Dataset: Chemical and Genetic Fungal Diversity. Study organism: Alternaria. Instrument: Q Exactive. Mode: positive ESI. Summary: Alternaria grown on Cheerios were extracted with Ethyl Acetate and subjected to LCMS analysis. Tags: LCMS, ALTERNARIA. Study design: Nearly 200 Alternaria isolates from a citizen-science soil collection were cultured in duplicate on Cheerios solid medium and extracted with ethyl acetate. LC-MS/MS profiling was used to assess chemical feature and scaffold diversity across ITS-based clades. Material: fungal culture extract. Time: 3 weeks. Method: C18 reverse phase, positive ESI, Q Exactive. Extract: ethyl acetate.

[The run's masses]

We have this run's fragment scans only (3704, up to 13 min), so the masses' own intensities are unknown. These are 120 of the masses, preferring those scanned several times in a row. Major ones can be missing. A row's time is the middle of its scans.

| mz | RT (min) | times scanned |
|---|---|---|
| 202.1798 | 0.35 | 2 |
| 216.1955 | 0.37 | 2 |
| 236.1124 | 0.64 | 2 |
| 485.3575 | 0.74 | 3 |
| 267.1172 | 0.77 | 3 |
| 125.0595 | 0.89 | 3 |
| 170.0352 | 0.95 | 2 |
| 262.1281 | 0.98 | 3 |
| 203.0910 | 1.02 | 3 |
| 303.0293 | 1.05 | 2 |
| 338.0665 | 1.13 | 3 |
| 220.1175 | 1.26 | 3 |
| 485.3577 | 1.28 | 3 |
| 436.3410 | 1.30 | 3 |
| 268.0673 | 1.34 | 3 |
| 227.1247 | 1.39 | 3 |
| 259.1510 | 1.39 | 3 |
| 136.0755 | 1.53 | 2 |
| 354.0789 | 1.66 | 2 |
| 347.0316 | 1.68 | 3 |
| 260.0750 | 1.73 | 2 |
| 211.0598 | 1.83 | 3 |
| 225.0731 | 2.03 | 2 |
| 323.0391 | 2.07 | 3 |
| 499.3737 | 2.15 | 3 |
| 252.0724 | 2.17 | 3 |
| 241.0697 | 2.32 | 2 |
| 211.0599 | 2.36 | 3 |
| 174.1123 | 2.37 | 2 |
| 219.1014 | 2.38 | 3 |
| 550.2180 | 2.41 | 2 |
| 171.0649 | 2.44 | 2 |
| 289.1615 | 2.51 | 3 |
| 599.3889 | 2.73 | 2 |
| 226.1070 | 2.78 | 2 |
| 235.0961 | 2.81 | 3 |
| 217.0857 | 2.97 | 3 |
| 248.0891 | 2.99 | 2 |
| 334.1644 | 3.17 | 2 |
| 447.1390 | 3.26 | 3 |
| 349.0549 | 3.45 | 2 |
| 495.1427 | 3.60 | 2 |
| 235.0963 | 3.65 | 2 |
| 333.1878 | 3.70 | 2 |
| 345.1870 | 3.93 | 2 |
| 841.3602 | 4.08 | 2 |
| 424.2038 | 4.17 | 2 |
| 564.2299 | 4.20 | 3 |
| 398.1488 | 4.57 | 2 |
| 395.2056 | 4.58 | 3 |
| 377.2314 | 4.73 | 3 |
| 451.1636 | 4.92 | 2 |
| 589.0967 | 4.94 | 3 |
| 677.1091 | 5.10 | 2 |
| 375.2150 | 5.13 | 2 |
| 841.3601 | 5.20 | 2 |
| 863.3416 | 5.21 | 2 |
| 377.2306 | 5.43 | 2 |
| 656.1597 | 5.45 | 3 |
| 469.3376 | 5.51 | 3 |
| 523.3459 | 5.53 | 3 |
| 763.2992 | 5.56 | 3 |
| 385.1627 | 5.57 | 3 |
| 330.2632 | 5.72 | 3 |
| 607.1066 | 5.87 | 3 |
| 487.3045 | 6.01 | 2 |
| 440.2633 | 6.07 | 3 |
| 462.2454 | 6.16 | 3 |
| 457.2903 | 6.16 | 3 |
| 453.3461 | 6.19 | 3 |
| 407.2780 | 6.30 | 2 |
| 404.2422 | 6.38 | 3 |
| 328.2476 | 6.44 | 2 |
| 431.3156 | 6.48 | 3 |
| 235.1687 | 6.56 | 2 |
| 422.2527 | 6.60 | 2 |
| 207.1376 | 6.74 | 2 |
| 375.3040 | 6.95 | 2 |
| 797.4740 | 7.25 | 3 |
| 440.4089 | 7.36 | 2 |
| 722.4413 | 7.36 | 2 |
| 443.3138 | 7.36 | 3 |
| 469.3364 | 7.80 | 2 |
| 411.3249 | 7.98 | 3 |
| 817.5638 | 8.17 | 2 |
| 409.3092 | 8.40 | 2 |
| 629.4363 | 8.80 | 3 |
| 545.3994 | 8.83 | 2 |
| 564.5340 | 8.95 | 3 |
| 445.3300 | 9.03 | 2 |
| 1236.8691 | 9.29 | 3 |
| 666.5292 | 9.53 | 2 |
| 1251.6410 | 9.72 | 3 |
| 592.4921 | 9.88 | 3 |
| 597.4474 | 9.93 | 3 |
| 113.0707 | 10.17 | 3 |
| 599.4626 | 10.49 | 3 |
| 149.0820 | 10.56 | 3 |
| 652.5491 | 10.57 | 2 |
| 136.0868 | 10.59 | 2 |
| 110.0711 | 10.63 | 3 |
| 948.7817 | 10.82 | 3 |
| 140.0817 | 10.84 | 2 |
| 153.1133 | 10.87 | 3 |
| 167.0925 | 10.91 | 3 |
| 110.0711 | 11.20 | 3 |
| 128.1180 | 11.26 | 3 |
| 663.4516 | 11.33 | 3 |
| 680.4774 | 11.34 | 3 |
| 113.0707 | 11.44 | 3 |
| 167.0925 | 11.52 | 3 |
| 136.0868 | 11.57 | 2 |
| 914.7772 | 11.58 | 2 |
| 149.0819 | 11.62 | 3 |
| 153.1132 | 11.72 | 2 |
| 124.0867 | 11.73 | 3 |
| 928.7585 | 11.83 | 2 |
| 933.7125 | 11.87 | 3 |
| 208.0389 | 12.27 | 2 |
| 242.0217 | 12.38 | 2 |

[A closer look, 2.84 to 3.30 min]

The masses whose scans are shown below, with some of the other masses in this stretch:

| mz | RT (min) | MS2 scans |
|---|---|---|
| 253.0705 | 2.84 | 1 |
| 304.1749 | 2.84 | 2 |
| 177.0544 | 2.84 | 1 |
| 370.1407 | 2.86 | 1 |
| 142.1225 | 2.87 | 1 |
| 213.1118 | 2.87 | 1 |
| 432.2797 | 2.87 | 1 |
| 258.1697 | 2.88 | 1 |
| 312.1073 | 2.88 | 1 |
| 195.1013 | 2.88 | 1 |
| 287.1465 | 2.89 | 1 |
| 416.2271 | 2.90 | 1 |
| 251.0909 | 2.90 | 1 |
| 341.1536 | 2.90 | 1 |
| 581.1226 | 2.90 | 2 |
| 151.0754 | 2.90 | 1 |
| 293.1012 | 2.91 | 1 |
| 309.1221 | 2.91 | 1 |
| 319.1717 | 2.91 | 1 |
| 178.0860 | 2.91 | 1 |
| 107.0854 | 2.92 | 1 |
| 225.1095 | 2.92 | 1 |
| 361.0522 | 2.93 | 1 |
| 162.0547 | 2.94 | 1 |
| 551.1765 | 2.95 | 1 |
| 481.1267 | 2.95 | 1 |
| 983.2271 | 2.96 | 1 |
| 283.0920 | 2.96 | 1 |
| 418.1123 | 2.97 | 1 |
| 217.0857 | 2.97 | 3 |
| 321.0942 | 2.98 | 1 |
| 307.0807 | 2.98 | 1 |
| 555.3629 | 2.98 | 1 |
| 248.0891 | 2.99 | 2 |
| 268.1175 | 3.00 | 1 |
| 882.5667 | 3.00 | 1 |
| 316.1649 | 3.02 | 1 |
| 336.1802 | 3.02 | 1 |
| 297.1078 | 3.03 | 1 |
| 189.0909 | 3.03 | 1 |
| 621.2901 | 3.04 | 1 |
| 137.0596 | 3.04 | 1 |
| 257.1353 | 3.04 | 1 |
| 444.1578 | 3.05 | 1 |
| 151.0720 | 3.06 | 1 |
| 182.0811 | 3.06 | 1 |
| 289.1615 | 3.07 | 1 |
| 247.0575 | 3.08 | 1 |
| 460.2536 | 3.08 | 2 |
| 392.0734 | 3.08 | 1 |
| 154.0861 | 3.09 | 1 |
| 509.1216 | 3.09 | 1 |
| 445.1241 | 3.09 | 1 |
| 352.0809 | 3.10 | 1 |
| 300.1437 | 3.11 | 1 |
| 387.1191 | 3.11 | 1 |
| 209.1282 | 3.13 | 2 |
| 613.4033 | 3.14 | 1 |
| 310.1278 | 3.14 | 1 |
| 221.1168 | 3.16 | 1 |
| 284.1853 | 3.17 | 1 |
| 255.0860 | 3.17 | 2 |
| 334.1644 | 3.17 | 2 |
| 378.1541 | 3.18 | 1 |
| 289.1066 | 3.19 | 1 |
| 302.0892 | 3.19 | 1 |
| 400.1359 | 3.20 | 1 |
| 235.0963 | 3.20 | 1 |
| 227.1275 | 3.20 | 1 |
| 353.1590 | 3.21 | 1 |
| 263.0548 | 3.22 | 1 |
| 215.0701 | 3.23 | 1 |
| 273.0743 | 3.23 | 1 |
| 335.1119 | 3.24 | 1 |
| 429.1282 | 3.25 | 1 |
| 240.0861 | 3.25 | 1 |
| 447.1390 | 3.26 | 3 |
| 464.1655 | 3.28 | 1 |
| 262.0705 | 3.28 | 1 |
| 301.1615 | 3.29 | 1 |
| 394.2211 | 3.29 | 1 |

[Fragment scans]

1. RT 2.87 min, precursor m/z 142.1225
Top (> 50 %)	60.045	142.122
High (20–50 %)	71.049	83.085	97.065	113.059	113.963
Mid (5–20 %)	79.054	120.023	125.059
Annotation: Ion formula C8H16NO+; adduct and structure open.
Ranked candidates for C8H15NO [M+H]+:
N-Cyclohexylacetamide, CC(=O)NC1CCCCC1: 0.20
not listed: 0.80
Fragment ions:
60.045 = C2H6NO+
71.049 = C4H7O+
79.054 = C6H7+
83.085 = C6H11+
97.065 = C6H9O+
142.122 = precursor

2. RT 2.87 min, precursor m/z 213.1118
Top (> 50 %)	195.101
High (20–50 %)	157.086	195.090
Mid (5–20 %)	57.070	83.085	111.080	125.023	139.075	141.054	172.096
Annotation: Ion formula C11H17O4+; adduct and structure open.
Fragment ions:
57.070 = C4H9+
83.085 = C6H11+
111.080 = C7H11O+
125.023 = C6H5O3+
139.075 = C8H11O2+
141.054 = C7H9O3+
157.086 = C8H13O3+
195.101 = C11H15O3+

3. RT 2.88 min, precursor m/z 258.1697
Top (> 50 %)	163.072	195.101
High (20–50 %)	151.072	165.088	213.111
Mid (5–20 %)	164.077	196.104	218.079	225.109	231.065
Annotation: Ion formula probably C13H24NO4+. Some main peaks are unassigned, so the spectrum may be mixed.

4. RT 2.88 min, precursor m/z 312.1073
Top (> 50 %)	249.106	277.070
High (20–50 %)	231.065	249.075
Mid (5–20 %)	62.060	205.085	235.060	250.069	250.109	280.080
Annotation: Ion formula C14H18NO7+; adduct and structure open.
Fragment ions:
62.060 = C2H8NO+
205.085 = C12H13O3+
231.065 = C13H11O4+
235.060 = C12H11O5+
249.075 = C13H13O5+
277.070 = C14H13O6+
280.080 = C13H14NO6+

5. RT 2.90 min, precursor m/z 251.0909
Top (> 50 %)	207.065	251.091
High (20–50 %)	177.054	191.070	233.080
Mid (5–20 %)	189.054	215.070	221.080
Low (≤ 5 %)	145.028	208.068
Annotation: C13H15O5+; most likely C13H14O5 as [M+H]+. No structure assigned.
Fragment ions:
145.028 = C9H5O2+
177.054 = C10H9O3+
189.054 = C11H9O3+
191.070 = C11H11O3+
207.065 = C11H11O4+
215.070 = C13H11O3+
221.080 = C12H13O4+
233.080 = C13H13O4+
251.091 = precursor

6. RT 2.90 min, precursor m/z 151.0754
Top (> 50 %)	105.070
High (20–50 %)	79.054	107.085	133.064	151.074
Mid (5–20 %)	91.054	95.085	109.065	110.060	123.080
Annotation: Ion formula C9H11O2+; adduct and structure open.
Fragment ions:
79.054 = C6H7+
91.054 = C7H7+
95.085 = C7H11+
105.070 = C8H9+
107.085 = C8H11+
109.065 = C7H9O+
123.080 = C8H11O+
133.064 = C9H9O+
151.074 = precursor

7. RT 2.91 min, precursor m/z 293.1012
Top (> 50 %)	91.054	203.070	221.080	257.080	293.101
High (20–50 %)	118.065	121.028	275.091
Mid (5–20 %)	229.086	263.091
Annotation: C15H17O6+; most likely C15H16O6 as [M+H]+. No structure assigned.
Ranked candidates for C15H16O6 [M+H]+:
Altenuene, COc1cc(O)c2c(c1)C1=CC(O)C(O)CC1(C)OC2=O: 0.44
not listed: 0.56
Fragment ions:
91.054 = C7H7+
121.028 = C7H5O2+
203.070 = C12H11O3+
221.080 = C12H13O4+
229.086 = C14H13O3+
257.080 = C15H13O4+
263.091 = C14H15O5+
275.091 = C15H15O5+
293.101 = precursor

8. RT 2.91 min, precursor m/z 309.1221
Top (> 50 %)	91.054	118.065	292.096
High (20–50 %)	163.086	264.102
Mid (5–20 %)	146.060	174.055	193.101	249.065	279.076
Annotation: C18H17N2O3+; most likely C18H16N2O3 as [M+H]+. No structure assigned.
Fragment ions:
91.054 = C7H7+
118.065 = C8H8N+
146.060 = C9H8NO+
163.086 = C9H11N2O+
174.055 = C10H8NO2+
193.101 = C15H13+
249.065 = C15H9N2O2+
264.102 = C17H14NO2+
279.076 = C16H11N2O3+
292.096 = C18H14NO3+

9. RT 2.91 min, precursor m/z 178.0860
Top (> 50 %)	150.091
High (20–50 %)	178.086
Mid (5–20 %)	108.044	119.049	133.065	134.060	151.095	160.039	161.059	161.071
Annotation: Ion formula C10H12NO2+; adduct and structure open.
Fragment ions:
108.044 = C6H6NO+
119.049 = C8H7O+
133.065 = C9H9O+
134.060 = C8H8NO+
150.091 = C9H12NO+
161.059 = C10H9O2+
178.086 = precursor

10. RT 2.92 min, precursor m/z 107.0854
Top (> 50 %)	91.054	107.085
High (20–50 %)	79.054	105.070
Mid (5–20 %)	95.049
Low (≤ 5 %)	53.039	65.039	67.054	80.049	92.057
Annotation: Ion formula C8H11+; adduct and structure open. Possibly formed in the source.
Fragment ions:
65.039 = C5H5+
67.054 = C5H7+
79.054 = C6H7+
91.054 = C7H7+
107.085 = precursor

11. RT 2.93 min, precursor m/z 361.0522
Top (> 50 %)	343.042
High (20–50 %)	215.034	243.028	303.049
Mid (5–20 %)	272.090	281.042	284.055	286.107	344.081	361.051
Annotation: C15H14NaO9+; most likely C15H14O9 as [M+Na]+. No structure assigned.
Fragment ions:
215.034 = C12H7O4+
243.028 = C13H7O5+
281.042 = C14H10NaO5+
303.049 = C15H11O7+
343.042 = C15H12NaO8+
361.051 = precursor

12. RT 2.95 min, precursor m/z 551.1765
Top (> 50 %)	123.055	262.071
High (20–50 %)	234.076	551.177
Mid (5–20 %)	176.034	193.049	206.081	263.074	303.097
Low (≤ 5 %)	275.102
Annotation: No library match. Tentative formulas, best first: C27H27N4O9+ 0.13. Small ions: 123.055 C6H7N2O+.

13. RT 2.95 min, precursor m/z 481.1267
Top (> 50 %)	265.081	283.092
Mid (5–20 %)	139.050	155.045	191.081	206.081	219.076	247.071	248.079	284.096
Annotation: Likely metal adduct ion.

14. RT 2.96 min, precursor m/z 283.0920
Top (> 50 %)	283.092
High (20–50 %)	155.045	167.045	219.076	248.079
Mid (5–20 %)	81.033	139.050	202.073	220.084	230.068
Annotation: Ion formula probably C12H15N2O6+.
Fragment ions:
81.033 = C5H5O+
139.050 = C6H7N2O2+
155.045 = C6H7N2O3+
167.045 = C7H7N2O3+
202.073 = C11H10N2O2+•
219.076 = C11H11N2O3+
220.084 = C11H12N2O3+•
230.068 = C12H10N2O3+•
248.079 = C12H12N2O4+•
283.092 = precursor

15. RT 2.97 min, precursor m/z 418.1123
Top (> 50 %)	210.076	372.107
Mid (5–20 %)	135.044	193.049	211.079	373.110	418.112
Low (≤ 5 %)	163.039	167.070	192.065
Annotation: C20H20NO9+; most likely C20H19NO9 as [M+H]+. No structure assigned.
Fragment ions:
135.044 = C8H7O2+
193.049 = C10H9O4+
210.076 = C10H12NO4+
372.107 = C19H18NO7+
418.112 = precursor

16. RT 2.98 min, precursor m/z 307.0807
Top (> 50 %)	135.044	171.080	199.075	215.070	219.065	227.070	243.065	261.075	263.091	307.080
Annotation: Ion formula probably C15H15O7+.
Fragment ions:
135.044 = C8H7O2+
171.080 = C12H11O+
199.075 = C13H11O2+
215.070 = C13H11O3+
219.065 = C12H11O4+
227.070 = C14H11O3+
243.065 = C14H11O4+
261.075 = C14H13O5+
263.091 = C14H15O5+
307.080 = precursor

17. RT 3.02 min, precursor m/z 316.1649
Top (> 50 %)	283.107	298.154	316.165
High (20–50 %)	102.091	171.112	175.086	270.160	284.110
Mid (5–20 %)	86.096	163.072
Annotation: [M+H]+ of C17H21N3O3; a weak lead is CC(C)CC1NC(=O)C2CC3(O)c4ccccc4NC3N2C1=O or something close to it. Class: Indoles and derivatives.
Fragment ions:
86.096 = C5H12N+
102.091 = C5H12NO+
171.112 = C8H15N2O2+
175.086 = C10H11N2O+
270.160 = C16H20N3O+
298.154 = C17H20N3O2+
316.165 = precursor

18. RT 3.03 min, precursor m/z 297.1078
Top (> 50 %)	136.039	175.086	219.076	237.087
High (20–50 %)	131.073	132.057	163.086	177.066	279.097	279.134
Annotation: C13H17N2O6+; most likely C13H16N2O6 as [M+H]+. No structure assigned.
Fragment ions:
131.073 = C9H9N+•
132.057 = C9H8O+•
136.039 = C7H6NO2+
163.086 = C9H11N2O+
175.086 = C10H11N2O+
177.066 = C9H9N2O2+
219.076 = C11H11N2O3+
237.087 = C11H13N2O4+
279.097 = C13H15N2O5+

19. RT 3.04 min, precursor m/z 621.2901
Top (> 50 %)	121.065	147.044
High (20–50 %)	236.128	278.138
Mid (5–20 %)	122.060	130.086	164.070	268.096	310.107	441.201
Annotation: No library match. Tentative formulas, best first: C33H41N4O8+ 0.37. Small ions: 130.086 C6H12NO2+, 122.060 C7H8NO+, 121.065 C8H9O+.

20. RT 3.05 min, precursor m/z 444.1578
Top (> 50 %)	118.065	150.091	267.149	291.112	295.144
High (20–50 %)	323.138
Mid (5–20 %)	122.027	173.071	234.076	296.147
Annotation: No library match. Tentative formulas, best first: C22H26N3O5S+ 0.83. Top candidate: [M+H]+ of C22H25N3O5S. Assuming C22H26N3O5S+: fragment formulas: 323.138 C19H19N2O3+, 295.144 C18H19N2O2+, 291.112 C18H15N2O2+, 267.149 C17H19N2O+, 234.076 C12H12NO4+, 173.071 C10H9N2O+, 150.091 C9H12NO+, 122.027 C3H8NO2S+, 118.065 C8H8N+.

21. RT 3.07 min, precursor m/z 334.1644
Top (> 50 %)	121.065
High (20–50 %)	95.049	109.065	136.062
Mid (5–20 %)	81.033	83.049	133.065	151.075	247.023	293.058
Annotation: C18H24NO5+; most likely C18H23NO5 as [M+H]+. No structure assigned.
Fragment ions:
81.033 = C5H5O+
83.049 = C5H7O+
95.049 = C6H7O+
109.065 = C7H9O+
121.065 = C8H9O+
133.065 = C9H9O+
151.075 = C9H11O2+

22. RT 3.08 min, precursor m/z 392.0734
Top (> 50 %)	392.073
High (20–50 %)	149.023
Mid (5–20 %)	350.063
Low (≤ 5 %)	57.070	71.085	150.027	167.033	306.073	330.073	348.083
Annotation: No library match. Tentative formulas, best first: C19H15NNaO7+ 0.82; C15H19ClNO9+ 0.10. Top candidate: [M+Na]+ of C19H15NO7. Assuming C19H15NNaO7+: peaks explained: 350.063 C17H13NNaO6+, 348.083 C18H15NNaO5+, 330.073 C18H13NNaO4+, 306.073 C16H13NNaO4+, 167.033 C8H7O4+, 149.023 C8H5O3+. Neutral losses: C2H2O to 350.063.

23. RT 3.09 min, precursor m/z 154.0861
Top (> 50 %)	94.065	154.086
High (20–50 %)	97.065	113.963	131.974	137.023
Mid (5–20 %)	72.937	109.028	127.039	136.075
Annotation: C8H12NO2+; most likely C8H11NO2 as [M+H]+. No structure assigned.
Fragment ions:
94.065 = C6H8N+
97.065 = C6H9O+
109.028 = C6H5O2+
136.075 = C8H10NO+
154.086 = precursor

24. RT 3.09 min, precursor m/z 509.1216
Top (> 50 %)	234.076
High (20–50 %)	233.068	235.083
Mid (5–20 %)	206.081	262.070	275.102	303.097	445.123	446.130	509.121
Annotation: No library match. Tentative formulas, best first: C22H25N2O10S+ 0.55. Top candidate: [M+H]+ of C22H24N2O10S. Assuming C22H25N2O10S+: fragments: 445.123 C21H21N2O9+, 303.097 C15H15N2O5+, 275.102 C14H15N2O4+, 262.070 C13H12NO5+, 234.076 C12H12NO4+, 206.081 C11H12NO3+.

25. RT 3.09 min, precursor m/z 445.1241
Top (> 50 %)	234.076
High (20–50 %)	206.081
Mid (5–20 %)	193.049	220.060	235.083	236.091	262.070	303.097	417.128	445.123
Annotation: C21H21N2O9+; most likely C21H20N2O9 as [M+H]+. No structure assigned.
Fragment ions:
193.049 = C10H9O4+
206.081 = C11H12NO3+
220.060 = C11H10NO4+
234.076 = C12H12NO4+
235.083 = C12H13NO4+•
236.091 = C12H14NO4+
262.070 = C13H12NO5+
303.097 = C15H15N2O5+
417.128 = C20H21N2O8+
445.123 = precursor

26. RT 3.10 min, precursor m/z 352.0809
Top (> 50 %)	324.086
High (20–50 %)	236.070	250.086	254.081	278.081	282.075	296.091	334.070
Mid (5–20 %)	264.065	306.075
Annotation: Ion formula C19H14NO6+; adduct and structure open.
Fragment ions:
236.070 = C15H10NO2+
250.086 = C16H12NO2+
254.081 = C15H12NO3+
264.065 = C16H10NO3+
278.081 = C17H12NO3+
282.075 = C16H12NO4+
296.091 = C17H14NO4+
306.075 = C18H12NO4+
324.086 = C18H14NO5+
334.070 = C19H12NO5+

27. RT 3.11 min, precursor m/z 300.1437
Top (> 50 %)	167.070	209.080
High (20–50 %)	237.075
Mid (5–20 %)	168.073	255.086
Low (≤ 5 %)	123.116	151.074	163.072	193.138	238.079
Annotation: C14H22NO6+; most likely C14H18O6 as [M+NH4]+. No structure assigned.
Fragment ions:
167.070 = C9H11O3+
209.080 = C11H13O4+
237.075 = C12H13O5+
255.086 = C12H15O6+

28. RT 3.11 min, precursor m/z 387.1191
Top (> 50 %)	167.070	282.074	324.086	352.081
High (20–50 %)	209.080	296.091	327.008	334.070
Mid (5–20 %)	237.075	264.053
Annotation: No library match. Tentative formulas, best first: C19H19N2O7+ 0.09.

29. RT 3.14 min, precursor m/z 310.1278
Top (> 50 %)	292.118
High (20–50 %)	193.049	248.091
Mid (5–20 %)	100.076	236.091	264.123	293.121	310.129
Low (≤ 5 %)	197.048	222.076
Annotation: C15H20NO6+; most likely C15H19NO6 as [M+H]+. No structure assigned.
Ranked candidates for C15H19NO6 [M+H]+:
COc1c(O)c(C)c2c(c1O)CN(CCCCC(=O)O)C2=O (in silico): 0.13
COc1c(C)c2c(c(O)c1O)CN(CCCCC(=O)O)C2=O (in silico): 0.03
not listed: 0.84
Fragment ions:
100.076 = C5H10NO+
193.049 = C10H9O4+
222.076 = C11H12NO4+
236.091 = C12H14NO4+
248.091 = C13H14NO4+
264.123 = C14H18NO4+
292.118 = C15H18NO5+
310.129 = precursor

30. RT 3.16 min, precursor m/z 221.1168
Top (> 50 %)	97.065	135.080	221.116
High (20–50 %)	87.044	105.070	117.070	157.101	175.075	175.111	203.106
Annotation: Ion formula C13H17O3+; adduct and structure open.
Fragment ions:
87.044 = C4H7O2+
97.065 = C6H9O+
105.070 = C8H9+
117.070 = C9H9+
135.080 = C9H11O+
157.101 = C12H13+
175.075 = C11H11O2+
175.111 = C12H15O+
203.106 = C13H15O2+
221.116 = precursor

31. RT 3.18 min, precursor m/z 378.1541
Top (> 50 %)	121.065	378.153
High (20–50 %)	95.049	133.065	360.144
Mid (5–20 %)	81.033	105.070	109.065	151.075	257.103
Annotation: Ion formula probably C19H24NO7+.
Fragment ions:
81.033 = C5H5O+
95.049 = C6H7O+
105.070 = C8H9+
109.065 = C7H9O+
121.065 = C8H9O+
133.065 = C9H9O+
151.075 = C9H11O2+
360.144 = C19H22NO6+
378.153 = precursor

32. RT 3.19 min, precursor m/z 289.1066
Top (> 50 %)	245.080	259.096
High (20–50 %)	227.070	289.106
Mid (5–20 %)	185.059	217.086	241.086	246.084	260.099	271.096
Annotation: C16H17O5+; most likely C16H16O5 as [M+H]+. No structure assigned.
Ranked candidates for C16H16O5 [M+H]+:
COC1=CC(=O)c2c(cc3c(c2O)C(C)OC(C)C3)C1=O: 0.08
1-(3-Methoxy-4-hydroxy)-phenyl-6,7-dihydroxy-isochroman, COc1cc(-c2c(O)c(O)cc3c2COCC3)ccc1O: 0.08
COc1cc(OC)c2c(c1)C(=O)C1=C(COC(C)C1)C2=O: 0.05
not listed: 0.79
Fragment ions:
185.059 = C12H9O2+
217.086 = C13H13O3+
227.070 = C14H11O3+
241.086 = C15H13O3+
245.080 = C14H13O4+
259.096 = C15H15O4+
271.096 = C16H15O4+
289.106 = precursor

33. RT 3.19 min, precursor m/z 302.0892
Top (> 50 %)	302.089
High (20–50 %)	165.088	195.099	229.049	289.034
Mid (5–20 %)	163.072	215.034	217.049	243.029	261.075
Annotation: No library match. No confident formula.

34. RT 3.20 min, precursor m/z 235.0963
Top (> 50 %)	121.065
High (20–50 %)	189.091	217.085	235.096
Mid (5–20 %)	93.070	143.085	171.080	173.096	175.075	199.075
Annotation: Ion formula C13H15O4+; adduct and structure open.
Fragment ions:
93.070 = C7H9+
121.065 = C8H9O+
143.085 = C11H11+
171.080 = C12H11O+
173.096 = C12H13O+
175.075 = C11H11O2+
189.091 = C12H13O2+
199.075 = C13H11O2+
217.085 = C13H13O3+
235.096 = precursor

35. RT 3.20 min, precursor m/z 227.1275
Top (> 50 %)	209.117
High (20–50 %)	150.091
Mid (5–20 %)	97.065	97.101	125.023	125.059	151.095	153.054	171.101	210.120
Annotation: C12H19O4+; most likely C12H18O4 as [M+H]+. No structure assigned.
Ranked candidates for C12H18O4 [M+H]+:
CCC(O)CC(C)c1cc(O)c(C)c(=O)o1 (in silico): 0.19
not listed: 0.81
Fragment ions:
97.065 = C6H9O+
97.101 = C7H13+
125.023 = C6H5O3+
125.059 = C7H9O2+
153.054 = C8H9O3+
171.101 = C9H15O3+
209.117 = C12H17O3+

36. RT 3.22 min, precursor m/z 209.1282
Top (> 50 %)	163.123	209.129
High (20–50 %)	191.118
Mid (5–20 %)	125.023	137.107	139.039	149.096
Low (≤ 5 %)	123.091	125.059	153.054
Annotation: Ion formula C11H17N2O2+; adduct and structure open.
Fragment ions:
123.091 = C7H11N2+
125.059 = C7H9O2+
137.107 = C8H13N2+
149.096 = C10H13O+
163.123 = C10H15N2+
191.118 = C11H15N2O+
209.129 = precursor

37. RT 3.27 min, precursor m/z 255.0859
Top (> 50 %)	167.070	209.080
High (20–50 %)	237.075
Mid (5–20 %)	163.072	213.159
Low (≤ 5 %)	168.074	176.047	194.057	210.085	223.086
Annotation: Level 3: related to the [M+H]+ ion of 46-dimethylcurvulinic acid, CC(=O)c1c(O)c(C)c(O)c(C)c1CC(=O)O, with +O (+15.9949 Da). (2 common, 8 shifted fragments) That gives C12H14O6 ([M+H]+). Most simply an extra oxygen (hydroxylated or oxidized form), position undetermined. The link is tentative.
Fragment ions:
167.070 = C9H11O3+
209.080 = C11H13O4+
237.075 = C12H13O5+

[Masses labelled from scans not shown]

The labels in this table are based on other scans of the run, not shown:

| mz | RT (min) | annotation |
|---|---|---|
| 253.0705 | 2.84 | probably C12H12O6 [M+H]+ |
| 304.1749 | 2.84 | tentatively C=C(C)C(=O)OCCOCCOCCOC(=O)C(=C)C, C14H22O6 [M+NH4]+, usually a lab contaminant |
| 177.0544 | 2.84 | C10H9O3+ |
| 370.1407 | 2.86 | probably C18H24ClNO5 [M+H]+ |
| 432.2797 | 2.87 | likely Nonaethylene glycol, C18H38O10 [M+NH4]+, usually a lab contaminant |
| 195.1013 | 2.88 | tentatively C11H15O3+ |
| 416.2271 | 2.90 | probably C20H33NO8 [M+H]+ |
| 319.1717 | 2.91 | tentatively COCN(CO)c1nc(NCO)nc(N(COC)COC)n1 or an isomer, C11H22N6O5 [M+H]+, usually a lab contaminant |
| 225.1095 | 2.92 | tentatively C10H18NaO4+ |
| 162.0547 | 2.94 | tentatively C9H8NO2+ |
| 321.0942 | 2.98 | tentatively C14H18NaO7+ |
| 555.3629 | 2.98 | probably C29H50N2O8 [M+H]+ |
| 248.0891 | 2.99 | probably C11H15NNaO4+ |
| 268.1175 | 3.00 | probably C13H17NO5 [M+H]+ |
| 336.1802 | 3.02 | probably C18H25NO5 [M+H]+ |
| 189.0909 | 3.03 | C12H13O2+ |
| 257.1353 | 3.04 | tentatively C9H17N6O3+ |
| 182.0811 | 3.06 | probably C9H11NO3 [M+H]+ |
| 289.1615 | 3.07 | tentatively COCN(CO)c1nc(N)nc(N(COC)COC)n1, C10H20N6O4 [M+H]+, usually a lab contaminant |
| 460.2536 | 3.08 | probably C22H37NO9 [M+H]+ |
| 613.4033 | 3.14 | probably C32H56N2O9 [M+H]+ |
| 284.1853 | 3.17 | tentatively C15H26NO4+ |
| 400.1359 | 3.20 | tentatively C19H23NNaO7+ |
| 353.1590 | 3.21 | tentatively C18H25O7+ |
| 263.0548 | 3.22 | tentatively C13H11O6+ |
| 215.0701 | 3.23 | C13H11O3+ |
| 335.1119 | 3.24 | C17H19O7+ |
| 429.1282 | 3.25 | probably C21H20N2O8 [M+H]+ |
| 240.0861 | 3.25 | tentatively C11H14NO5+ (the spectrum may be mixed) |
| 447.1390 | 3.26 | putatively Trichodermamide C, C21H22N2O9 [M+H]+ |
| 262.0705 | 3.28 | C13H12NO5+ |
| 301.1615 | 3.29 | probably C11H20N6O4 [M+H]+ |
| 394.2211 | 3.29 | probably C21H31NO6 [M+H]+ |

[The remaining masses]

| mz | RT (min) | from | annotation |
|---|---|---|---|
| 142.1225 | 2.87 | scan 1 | C8H16NO+ |
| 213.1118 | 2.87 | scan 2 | C11H17O4+ |
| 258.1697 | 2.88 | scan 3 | tentatively C13H24NO4+ (the spectrum may be mixed) |
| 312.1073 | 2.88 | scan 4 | C14H18NO7+ |
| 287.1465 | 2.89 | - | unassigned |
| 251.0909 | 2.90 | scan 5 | probably C13H14O5 [M+H]+ |
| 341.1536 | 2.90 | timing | probably [M+Na]+ of the molecule that gives 319.1717 (tentatively COCN(CO)c1nc(NCO)nc(N(COC)COC)n1 or an isomer), usually a lab contaminant |
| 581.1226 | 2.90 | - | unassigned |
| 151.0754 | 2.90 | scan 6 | C9H11O2+ |
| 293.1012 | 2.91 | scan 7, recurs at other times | probably C15H16O6 [M+H]+ (perhaps background, or a peak's tail) |
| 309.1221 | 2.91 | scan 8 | probably C18H16N2O3 [M+H]+ |
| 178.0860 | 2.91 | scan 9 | C10H12NO2+ |
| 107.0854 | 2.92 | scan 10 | C8H11+ |
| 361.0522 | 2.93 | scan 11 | probably C15H14O9 [M+Na]+ |
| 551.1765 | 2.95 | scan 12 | unassigned |
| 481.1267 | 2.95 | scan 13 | probably a metal adduct ion |
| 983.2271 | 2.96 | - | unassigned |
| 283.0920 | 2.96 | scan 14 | tentatively C12H15N2O6+ |
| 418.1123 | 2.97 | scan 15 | probably C20H19NO9 [M+H]+ |
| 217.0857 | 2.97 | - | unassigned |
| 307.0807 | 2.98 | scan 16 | tentatively C15H15O7+ |
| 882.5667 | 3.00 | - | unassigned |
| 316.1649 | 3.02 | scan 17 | tentatively CC(C)CC1NC(=O)C2CC3(O)c4ccccc4NC3N2C1=O or an isomer, C17H21N3O3 [M+H]+ |
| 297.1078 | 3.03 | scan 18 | probably C13H16N2O6 [M+H]+ |
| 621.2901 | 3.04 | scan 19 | unassigned |
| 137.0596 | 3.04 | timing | probably [M+H-NH3]+ of the molecule that gives 154.0861 (C8H11NO2) |
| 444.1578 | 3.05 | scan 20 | unassigned |
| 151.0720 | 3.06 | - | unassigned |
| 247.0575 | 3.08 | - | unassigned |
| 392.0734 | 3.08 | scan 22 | unassigned |
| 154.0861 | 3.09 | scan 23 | probably C8H11NO2 [M+H]+ |
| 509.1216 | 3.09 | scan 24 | unassigned |
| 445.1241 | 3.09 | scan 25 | probably C21H20N2O9 [M+H]+ |
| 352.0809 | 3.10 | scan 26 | C19H14NO6+ |
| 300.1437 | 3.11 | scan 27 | probably C14H18O6 [M+NH4]+ |
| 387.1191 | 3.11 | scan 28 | unassigned |
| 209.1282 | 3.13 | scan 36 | C11H17N2O2+ |
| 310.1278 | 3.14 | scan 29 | probably C15H19NO6 [M+H]+ |
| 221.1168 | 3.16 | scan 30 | C13H17O3+ |
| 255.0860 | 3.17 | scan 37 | probably C12H14O6 [M+H]+ |
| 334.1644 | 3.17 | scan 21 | probably C18H23NO5 [M+H]+ |
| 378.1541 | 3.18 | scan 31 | tentatively C19H24NO7+ |
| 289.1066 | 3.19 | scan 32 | probably C16H16O5 [M+H]+ |
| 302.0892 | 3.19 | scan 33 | unassigned |
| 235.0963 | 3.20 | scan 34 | C13H15O4+ |
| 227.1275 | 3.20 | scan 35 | probably C12H18O4 [M+H]+ |
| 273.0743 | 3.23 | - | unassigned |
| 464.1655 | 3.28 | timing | probably [M+NH4]+ of the molecule that gives 447.1390 (putatively Trichodermamide C) |

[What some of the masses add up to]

- At 2.91 min, 2 masses probably come from one molecule, tentatively COCN(CO)c1nc(NCO)nc(N(COC)COC)n1 or an isomer (C11H22N6O5), usually a lab contaminant: 319.1717 [M+H]+ and 341.1536 [M+Na]+.
- At 3.09 min, 2 masses probably come from one molecule, C8H11NO2: 154.0861 [M+H]+ and 137.0596 [M+H-NH3]+.
- At 3.26 min, 2 masses probably come from one molecule, putatively Trichodermamide C (C21H22N2O9): 447.1390 [M+H]+ and 464.1655 [M+NH4]+.